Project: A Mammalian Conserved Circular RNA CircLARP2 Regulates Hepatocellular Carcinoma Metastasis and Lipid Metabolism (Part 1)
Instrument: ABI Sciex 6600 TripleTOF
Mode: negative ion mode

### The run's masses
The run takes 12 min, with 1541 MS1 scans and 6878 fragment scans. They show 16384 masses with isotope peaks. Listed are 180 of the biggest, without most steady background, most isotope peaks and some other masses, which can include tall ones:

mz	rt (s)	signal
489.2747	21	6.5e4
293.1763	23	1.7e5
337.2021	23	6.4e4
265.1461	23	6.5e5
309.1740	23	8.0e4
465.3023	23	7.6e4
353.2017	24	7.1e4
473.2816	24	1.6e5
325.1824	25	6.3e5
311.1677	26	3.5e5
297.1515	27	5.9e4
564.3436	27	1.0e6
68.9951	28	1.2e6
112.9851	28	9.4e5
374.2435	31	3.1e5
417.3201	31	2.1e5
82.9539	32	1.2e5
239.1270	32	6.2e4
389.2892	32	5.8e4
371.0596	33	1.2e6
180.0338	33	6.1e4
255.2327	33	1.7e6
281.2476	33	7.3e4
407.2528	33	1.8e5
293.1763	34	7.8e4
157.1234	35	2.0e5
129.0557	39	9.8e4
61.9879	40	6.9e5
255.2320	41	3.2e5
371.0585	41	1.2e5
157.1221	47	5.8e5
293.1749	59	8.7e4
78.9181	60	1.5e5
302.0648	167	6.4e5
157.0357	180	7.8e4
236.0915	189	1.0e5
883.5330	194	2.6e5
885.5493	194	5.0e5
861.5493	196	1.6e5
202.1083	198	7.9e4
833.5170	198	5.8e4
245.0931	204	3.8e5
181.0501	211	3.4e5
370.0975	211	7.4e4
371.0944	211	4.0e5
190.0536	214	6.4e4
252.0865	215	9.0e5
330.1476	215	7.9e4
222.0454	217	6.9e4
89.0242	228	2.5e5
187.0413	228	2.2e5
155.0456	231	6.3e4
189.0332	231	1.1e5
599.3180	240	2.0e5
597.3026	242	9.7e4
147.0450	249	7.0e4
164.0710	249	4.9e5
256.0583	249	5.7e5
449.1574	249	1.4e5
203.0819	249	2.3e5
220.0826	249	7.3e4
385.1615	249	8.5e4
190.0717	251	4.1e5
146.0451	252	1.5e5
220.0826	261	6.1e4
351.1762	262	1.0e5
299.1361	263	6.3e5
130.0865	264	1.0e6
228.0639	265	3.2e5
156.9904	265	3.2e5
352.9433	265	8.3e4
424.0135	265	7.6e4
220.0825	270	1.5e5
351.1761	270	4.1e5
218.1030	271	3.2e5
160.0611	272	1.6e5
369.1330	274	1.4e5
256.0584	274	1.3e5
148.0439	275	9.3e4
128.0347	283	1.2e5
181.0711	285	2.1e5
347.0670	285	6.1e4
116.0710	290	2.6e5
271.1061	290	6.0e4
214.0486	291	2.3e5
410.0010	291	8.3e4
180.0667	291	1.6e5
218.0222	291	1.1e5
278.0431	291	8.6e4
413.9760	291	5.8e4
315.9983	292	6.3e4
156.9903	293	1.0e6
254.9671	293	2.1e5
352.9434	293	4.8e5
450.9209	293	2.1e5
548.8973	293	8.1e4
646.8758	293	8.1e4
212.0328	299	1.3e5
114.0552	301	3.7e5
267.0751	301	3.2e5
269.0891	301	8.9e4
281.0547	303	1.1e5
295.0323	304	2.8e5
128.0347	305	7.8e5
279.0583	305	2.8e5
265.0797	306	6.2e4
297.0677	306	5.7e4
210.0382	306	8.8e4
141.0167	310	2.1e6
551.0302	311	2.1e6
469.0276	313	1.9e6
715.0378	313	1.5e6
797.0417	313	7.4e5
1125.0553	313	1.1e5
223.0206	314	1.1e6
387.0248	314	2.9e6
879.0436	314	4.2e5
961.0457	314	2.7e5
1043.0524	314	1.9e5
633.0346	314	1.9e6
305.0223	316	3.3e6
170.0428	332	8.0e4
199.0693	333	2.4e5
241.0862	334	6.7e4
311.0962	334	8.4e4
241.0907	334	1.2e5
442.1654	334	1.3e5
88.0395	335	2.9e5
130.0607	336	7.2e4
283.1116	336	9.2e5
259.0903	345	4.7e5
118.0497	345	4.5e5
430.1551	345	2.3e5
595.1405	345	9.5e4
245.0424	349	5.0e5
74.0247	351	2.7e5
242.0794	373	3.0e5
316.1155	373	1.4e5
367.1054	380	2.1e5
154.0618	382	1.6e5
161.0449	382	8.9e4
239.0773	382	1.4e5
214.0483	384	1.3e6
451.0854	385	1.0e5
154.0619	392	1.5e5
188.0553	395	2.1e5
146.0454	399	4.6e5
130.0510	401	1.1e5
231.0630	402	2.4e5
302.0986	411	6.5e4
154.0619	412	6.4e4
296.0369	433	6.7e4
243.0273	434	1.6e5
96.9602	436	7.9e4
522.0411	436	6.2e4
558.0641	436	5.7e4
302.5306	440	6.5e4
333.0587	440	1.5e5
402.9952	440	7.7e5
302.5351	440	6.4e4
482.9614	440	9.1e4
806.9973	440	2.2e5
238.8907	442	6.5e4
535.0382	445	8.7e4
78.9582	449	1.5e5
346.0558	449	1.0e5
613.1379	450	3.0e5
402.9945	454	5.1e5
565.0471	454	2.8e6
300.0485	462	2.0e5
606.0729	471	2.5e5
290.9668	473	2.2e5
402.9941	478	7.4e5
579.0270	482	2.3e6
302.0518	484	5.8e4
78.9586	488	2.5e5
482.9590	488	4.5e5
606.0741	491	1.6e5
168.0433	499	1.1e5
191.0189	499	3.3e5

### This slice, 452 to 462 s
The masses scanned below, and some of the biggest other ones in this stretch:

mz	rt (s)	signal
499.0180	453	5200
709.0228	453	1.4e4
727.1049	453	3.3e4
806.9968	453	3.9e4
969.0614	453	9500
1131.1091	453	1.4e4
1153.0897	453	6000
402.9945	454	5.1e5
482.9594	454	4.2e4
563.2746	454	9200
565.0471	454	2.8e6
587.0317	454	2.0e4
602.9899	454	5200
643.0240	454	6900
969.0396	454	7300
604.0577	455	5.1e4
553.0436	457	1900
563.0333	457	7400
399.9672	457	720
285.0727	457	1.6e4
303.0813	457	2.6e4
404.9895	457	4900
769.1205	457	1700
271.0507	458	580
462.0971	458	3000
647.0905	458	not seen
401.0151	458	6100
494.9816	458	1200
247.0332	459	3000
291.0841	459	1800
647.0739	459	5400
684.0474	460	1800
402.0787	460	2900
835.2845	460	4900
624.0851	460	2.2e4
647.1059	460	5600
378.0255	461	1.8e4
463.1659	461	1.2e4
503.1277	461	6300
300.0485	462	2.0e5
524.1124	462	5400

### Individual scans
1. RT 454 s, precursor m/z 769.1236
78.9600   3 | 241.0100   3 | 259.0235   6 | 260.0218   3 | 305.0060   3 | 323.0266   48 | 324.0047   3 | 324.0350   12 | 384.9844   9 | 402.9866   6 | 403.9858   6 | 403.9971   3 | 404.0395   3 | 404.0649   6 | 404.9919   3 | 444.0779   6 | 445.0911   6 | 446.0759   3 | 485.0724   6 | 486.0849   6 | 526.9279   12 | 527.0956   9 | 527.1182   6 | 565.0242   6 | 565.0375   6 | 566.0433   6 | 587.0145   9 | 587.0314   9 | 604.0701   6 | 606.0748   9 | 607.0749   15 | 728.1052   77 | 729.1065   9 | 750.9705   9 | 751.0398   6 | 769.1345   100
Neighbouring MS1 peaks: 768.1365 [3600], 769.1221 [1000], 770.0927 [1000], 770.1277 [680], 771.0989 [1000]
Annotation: Best ion formula, uncertain: C23H36N3O22P2-. The selected precursor is its M+1 isotope peak. Confidence 0.67.

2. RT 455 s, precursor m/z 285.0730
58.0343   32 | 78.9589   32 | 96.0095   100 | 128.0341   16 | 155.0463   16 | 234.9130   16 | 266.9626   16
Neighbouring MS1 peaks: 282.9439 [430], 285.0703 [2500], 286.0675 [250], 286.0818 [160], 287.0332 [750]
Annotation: Best ion formula, uncertain: C11H13N2O7-. Confidence 0.66.
Peak assignments: m/z 155.0463 C6H7N2O3-; m/z 128.0341 C5H6NO3-; m/z 96.0095 C4H2NO2-

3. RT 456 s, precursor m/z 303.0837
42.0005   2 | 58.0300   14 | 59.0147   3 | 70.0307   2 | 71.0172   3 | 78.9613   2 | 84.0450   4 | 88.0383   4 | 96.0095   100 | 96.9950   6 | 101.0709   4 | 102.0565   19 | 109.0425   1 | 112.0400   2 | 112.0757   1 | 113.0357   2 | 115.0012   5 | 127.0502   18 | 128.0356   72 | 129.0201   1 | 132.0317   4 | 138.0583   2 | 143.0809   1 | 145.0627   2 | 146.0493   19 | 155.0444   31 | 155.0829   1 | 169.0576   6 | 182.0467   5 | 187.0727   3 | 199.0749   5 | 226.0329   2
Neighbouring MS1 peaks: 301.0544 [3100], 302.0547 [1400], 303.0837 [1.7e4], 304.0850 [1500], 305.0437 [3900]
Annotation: [M-H]- of C11H16N2O8. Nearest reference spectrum spaglumic acid, CC(=O)NC(CC(=O)O)C(=O)NC(CCC(=O)O)C(=O)O; the fit is partial, so an isomer is as likely. Belongs to Organic acids and derivatives / Carboxylic acids and derivatives.
Peak assignments: m/z 182.0467 C8H8NO4-; m/z 129.0201 C5H5O4-; m/z 128.0356 C5H6NO3-; m/z 113.0357 C4H5N2O2-; m/z 112.0400 C5H6NO2-; m/z 102.0565 C4H8NO2-; m/z 96.0095 C4H2NO2-; m/z 84.0450 C4H6NO-; m/z 70.0307 C3H4NO-; m/z 59.0147 C2H3O2-; m/z 58.0300 C2H4NO-

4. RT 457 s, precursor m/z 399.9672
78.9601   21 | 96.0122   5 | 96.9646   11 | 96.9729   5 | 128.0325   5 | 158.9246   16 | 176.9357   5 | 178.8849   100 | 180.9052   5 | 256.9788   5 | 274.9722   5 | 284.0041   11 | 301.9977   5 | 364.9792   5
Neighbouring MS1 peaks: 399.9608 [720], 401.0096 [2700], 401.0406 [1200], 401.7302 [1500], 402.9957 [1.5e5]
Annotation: Reads as inorganic or metal-containing ion. Confidence 0.65.

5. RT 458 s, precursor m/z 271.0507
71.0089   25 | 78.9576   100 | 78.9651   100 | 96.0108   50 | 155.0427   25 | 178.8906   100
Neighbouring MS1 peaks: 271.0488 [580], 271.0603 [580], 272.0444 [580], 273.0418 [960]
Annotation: Reads as inorganic or metal-containing ion. Confidence 0.65.

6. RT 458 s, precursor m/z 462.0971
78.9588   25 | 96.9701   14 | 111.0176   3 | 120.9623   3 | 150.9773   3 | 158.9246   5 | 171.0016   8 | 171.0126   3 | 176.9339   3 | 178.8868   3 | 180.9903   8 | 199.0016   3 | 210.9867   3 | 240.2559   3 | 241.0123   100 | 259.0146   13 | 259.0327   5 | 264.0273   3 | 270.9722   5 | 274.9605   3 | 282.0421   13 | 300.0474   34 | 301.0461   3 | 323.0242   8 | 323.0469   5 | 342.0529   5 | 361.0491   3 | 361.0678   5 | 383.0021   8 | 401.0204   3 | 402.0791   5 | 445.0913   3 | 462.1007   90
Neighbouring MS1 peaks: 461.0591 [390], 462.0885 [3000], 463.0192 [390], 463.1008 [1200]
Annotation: Best ion formula, uncertain: C14H25NO14P-. A better scan would help confirm this. Confidence 0.57.
Peak assignments: m/z 462.1007 C14H25NO14P- precursor; m/z 402.0791 C12H21NO12P- loss of C2H4O2; m/z 300.0474 C8H15NO9P-; m/z 180.9903 C4H6O6P-; m/z 96.9701 H2O4P-; m/z 78.9588 O3P-
Possible structures for C14H26NO14P [M-H]- (probability): 6-(N-acetyl-glucosaminyl-1-phosphono)-mannose, CC(=O)NC1C(OP(=O)(O)OCC2OC(O)C(O)C(O)C2O)OC(CO)C(O)C1O 0.10; beta-Galp6P-(1->4)-GlcpNAc, CC(=O)NC1C(O)OC(CO)C(OC2OC(COP(=O)(O)O)C(O)C(O)C2O)C1O 0.04; not listed 0.86

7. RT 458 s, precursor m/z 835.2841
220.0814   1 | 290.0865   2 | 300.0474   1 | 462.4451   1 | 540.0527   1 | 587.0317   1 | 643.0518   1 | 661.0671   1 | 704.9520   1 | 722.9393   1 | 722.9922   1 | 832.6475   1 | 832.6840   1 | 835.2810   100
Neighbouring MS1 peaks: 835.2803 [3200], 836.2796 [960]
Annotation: Best ion formula, uncertain: C31H51N2O24-.

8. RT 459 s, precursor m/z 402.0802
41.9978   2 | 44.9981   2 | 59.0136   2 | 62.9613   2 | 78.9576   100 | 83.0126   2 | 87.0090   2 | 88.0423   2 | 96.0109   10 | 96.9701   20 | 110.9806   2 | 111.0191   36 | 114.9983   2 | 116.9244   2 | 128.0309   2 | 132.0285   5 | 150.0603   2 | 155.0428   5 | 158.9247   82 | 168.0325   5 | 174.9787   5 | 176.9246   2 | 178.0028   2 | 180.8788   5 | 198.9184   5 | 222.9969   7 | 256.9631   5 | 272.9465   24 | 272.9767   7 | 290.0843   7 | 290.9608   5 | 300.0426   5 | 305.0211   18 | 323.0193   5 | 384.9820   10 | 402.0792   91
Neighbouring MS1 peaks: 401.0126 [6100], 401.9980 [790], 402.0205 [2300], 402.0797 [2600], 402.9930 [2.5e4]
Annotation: Best ion formula, uncertain: C12H21NO12P-. Possibly formed in the source. The spectrum may be mixed.

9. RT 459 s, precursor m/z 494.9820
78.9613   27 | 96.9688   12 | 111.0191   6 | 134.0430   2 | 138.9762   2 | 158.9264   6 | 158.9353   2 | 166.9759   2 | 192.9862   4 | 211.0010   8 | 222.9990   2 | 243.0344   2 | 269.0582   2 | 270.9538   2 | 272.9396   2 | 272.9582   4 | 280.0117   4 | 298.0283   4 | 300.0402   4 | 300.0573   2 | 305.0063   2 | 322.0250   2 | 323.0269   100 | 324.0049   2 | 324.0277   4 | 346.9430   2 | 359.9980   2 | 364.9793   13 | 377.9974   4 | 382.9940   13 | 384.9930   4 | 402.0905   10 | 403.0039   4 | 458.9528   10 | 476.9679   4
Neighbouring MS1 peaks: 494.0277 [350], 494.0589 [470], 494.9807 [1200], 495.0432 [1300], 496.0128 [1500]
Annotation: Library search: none. Candidate ion formulas, none certain: C20H10Cl2FN2O8-, score 0.17. Low-mass fragments fit 111.0191 C4H3N2O2-. The spectrum may be mixed.

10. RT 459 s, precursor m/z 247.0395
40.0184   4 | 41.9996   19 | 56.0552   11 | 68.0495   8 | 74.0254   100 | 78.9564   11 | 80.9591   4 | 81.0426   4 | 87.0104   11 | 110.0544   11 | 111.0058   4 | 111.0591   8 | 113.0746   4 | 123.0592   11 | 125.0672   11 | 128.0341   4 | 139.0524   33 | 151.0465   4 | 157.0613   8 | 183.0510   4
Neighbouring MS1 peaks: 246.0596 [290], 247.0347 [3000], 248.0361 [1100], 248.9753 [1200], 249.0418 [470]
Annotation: Ion C8H11N2O5S-, likely [M-H]- of C8H12N2O5S; structure open. Confidence 0.97. Class: Carboxylic acids and derivatives.
Peak assignments: m/z 157.0613 C6H9N2O3- loss of C2H2O2S; m/z 139.0524 C6H7N2O2-; m/z 74.0254 C2H4NO2-; m/z 68.0495 C4H6N-; m/z 41.9996 CNO-

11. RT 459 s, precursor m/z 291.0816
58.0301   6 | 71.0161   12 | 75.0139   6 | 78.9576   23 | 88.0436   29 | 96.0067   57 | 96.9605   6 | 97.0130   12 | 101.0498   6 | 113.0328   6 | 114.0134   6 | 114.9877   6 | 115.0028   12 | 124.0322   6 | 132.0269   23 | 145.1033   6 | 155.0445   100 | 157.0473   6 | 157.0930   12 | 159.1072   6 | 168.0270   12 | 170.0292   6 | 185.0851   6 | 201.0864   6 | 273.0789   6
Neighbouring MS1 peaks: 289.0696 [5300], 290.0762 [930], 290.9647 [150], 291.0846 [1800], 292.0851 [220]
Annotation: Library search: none. No confident formula. Low-mass fragments fit 115.0028 C4H3O4-, 58.0301 C2H4NO-.

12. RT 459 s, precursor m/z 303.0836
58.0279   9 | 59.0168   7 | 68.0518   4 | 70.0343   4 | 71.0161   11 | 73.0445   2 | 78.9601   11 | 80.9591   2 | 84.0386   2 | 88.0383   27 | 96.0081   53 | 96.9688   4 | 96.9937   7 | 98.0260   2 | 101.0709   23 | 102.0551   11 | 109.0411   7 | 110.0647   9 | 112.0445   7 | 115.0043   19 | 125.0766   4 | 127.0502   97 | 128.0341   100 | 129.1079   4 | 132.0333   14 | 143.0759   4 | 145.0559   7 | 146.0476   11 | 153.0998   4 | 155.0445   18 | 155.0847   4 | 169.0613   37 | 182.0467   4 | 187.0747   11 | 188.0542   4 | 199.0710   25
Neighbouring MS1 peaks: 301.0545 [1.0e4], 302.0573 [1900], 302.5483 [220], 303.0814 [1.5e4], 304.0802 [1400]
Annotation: Likely spaglumic acid, CC(=O)NC(CC(=O)O)C(=O)NC(CCC(=O)O)C(=O)O or a close isomer (C11H16N2O8, [M-H]-). Confidence 0.83. Class: Carboxylic acids and derivatives. A better scan would help confirm this.
Peak assignments: m/z 199.0710 C8H11N2O4-; m/z 182.0467 C8H8NO4-; m/z 169.0613 C7H9N2O3-; m/z 128.0341 C5H6NO3-; m/z 127.0502 C5H7N2O2-; m/z 115.0043 C4H3O4-; m/z 109.0411 C5H5N2O-; m/z 102.0551 C4H8NO2-; m/z 101.0709 C4H9N2O-; m/z 96.9937 C4HO3-; m/z 96.0081 C4H2NO2-; m/z 68.0518 C4H6N-

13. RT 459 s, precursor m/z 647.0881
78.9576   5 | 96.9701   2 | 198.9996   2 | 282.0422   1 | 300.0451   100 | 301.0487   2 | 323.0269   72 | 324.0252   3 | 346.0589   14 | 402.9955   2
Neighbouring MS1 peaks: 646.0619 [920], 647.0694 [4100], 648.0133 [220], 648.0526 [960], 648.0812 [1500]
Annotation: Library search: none. Candidate ion formulas, none certain: C21H28O21P-, score 0.31.

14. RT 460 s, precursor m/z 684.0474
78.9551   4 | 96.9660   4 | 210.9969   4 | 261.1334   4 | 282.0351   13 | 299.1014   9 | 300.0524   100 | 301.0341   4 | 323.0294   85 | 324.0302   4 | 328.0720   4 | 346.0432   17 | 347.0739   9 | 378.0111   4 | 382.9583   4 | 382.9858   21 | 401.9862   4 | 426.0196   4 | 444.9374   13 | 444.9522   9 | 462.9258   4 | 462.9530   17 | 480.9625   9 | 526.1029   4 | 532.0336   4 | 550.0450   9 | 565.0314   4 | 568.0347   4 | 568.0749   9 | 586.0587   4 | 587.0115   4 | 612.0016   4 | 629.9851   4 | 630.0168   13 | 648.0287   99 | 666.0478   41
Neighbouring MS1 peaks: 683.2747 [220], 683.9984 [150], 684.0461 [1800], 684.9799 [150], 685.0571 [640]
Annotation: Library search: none. No confident formula. Mass differences fit 2 H2O to 648.0287, 3 H2O to 630.0168.

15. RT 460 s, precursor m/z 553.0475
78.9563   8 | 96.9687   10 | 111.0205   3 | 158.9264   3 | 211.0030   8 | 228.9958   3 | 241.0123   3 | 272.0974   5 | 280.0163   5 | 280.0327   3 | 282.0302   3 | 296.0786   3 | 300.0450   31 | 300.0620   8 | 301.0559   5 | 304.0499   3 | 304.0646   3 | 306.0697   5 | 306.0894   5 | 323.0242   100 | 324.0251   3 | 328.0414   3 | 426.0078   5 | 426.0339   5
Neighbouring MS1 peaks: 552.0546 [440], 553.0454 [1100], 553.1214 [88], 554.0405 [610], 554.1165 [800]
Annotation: Best ion formula, uncertain: C14H23N2O17P2-. Another ion of the same compound would help confirm this. Confidence 0.77.
Peak assignments: m/z 426.0339 C13H18NO11P2-; m/z 306.0697 C7H16NO12-; m/z 96.9687 H2O4P-

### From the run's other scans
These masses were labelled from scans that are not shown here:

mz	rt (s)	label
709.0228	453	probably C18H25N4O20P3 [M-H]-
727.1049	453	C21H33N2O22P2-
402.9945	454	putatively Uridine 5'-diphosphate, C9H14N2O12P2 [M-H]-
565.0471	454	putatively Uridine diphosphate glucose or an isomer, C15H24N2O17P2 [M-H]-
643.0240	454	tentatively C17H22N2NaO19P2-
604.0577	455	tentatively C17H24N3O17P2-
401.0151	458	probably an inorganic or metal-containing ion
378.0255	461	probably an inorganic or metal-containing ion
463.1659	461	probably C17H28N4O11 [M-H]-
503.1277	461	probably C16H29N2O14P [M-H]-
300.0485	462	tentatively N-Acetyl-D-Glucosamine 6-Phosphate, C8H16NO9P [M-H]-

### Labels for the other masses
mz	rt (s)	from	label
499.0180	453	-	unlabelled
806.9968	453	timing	probably [2M-H]- of the molecule that gives 402.9945 (putatively Uridine 5'-diphosphate)
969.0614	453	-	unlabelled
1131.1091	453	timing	probably [2M-H]- of the molecule that gives 565.0471 (putatively Uridine diphosphate glucose or an isomer)
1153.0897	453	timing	probably [2M+Na-2H]- of the molecule that gives 565.0471 (putatively Uridine diphosphate glucose or an isomer)
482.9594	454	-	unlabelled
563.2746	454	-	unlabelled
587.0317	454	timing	probably [M+Na-2H]- of the molecule that gives 565.0471 (putatively Uridine diphosphate glucose or an isomer)
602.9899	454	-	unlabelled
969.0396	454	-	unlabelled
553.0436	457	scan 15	tentatively C14H23N2O17P2-
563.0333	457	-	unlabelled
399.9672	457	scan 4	probably an inorganic or metal-containing ion
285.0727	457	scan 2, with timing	probably [M-H-H2O]- of the molecule that gives 303.0813 (likely spaglumic acid or an isomer)
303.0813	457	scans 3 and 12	likely spaglumic acid or an isomer, C11H16N2O8 [M-H]-
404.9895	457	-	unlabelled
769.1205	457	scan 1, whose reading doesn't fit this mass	unlabelled
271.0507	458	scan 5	probably an inorganic or metal-containing ion
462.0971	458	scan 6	tentatively C14H25NO14P-
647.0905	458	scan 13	unlabelled
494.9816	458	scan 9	unlabelled
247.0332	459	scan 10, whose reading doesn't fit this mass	unlabelled
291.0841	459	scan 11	unlabelled
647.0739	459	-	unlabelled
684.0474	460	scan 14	unlabelled
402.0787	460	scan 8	tentatively C12H21NO12P- (the spectrum may be mixed)
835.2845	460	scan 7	tentatively C31H51N2O24-
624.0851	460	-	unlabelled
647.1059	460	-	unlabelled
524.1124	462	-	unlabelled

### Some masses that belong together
- At 454 s, 4 masses probably come from one molecule, putatively Uridine diphosphate glucose or an isomer (C15H24N2O17P2): 565.0471 [M-H]-, 587.0317 [M+Na-2H]-, 1131.1091 [2M-H]- and 1153.0897 [2M+Na-2H]-.
- At 454 s, 2 masses probably come from one molecule, putatively Uridine 5'-diphosphate (C9H14N2O12P2): 402.9945 [M-H]- and 806.9968 [2M-H]-.
- At 457 s, 2 masses probably come from one molecule, likely spaglumic acid or an isomer (C11H16N2O8): 303.0813 [M-H]- and 285.0727 [M-H-H2O]-.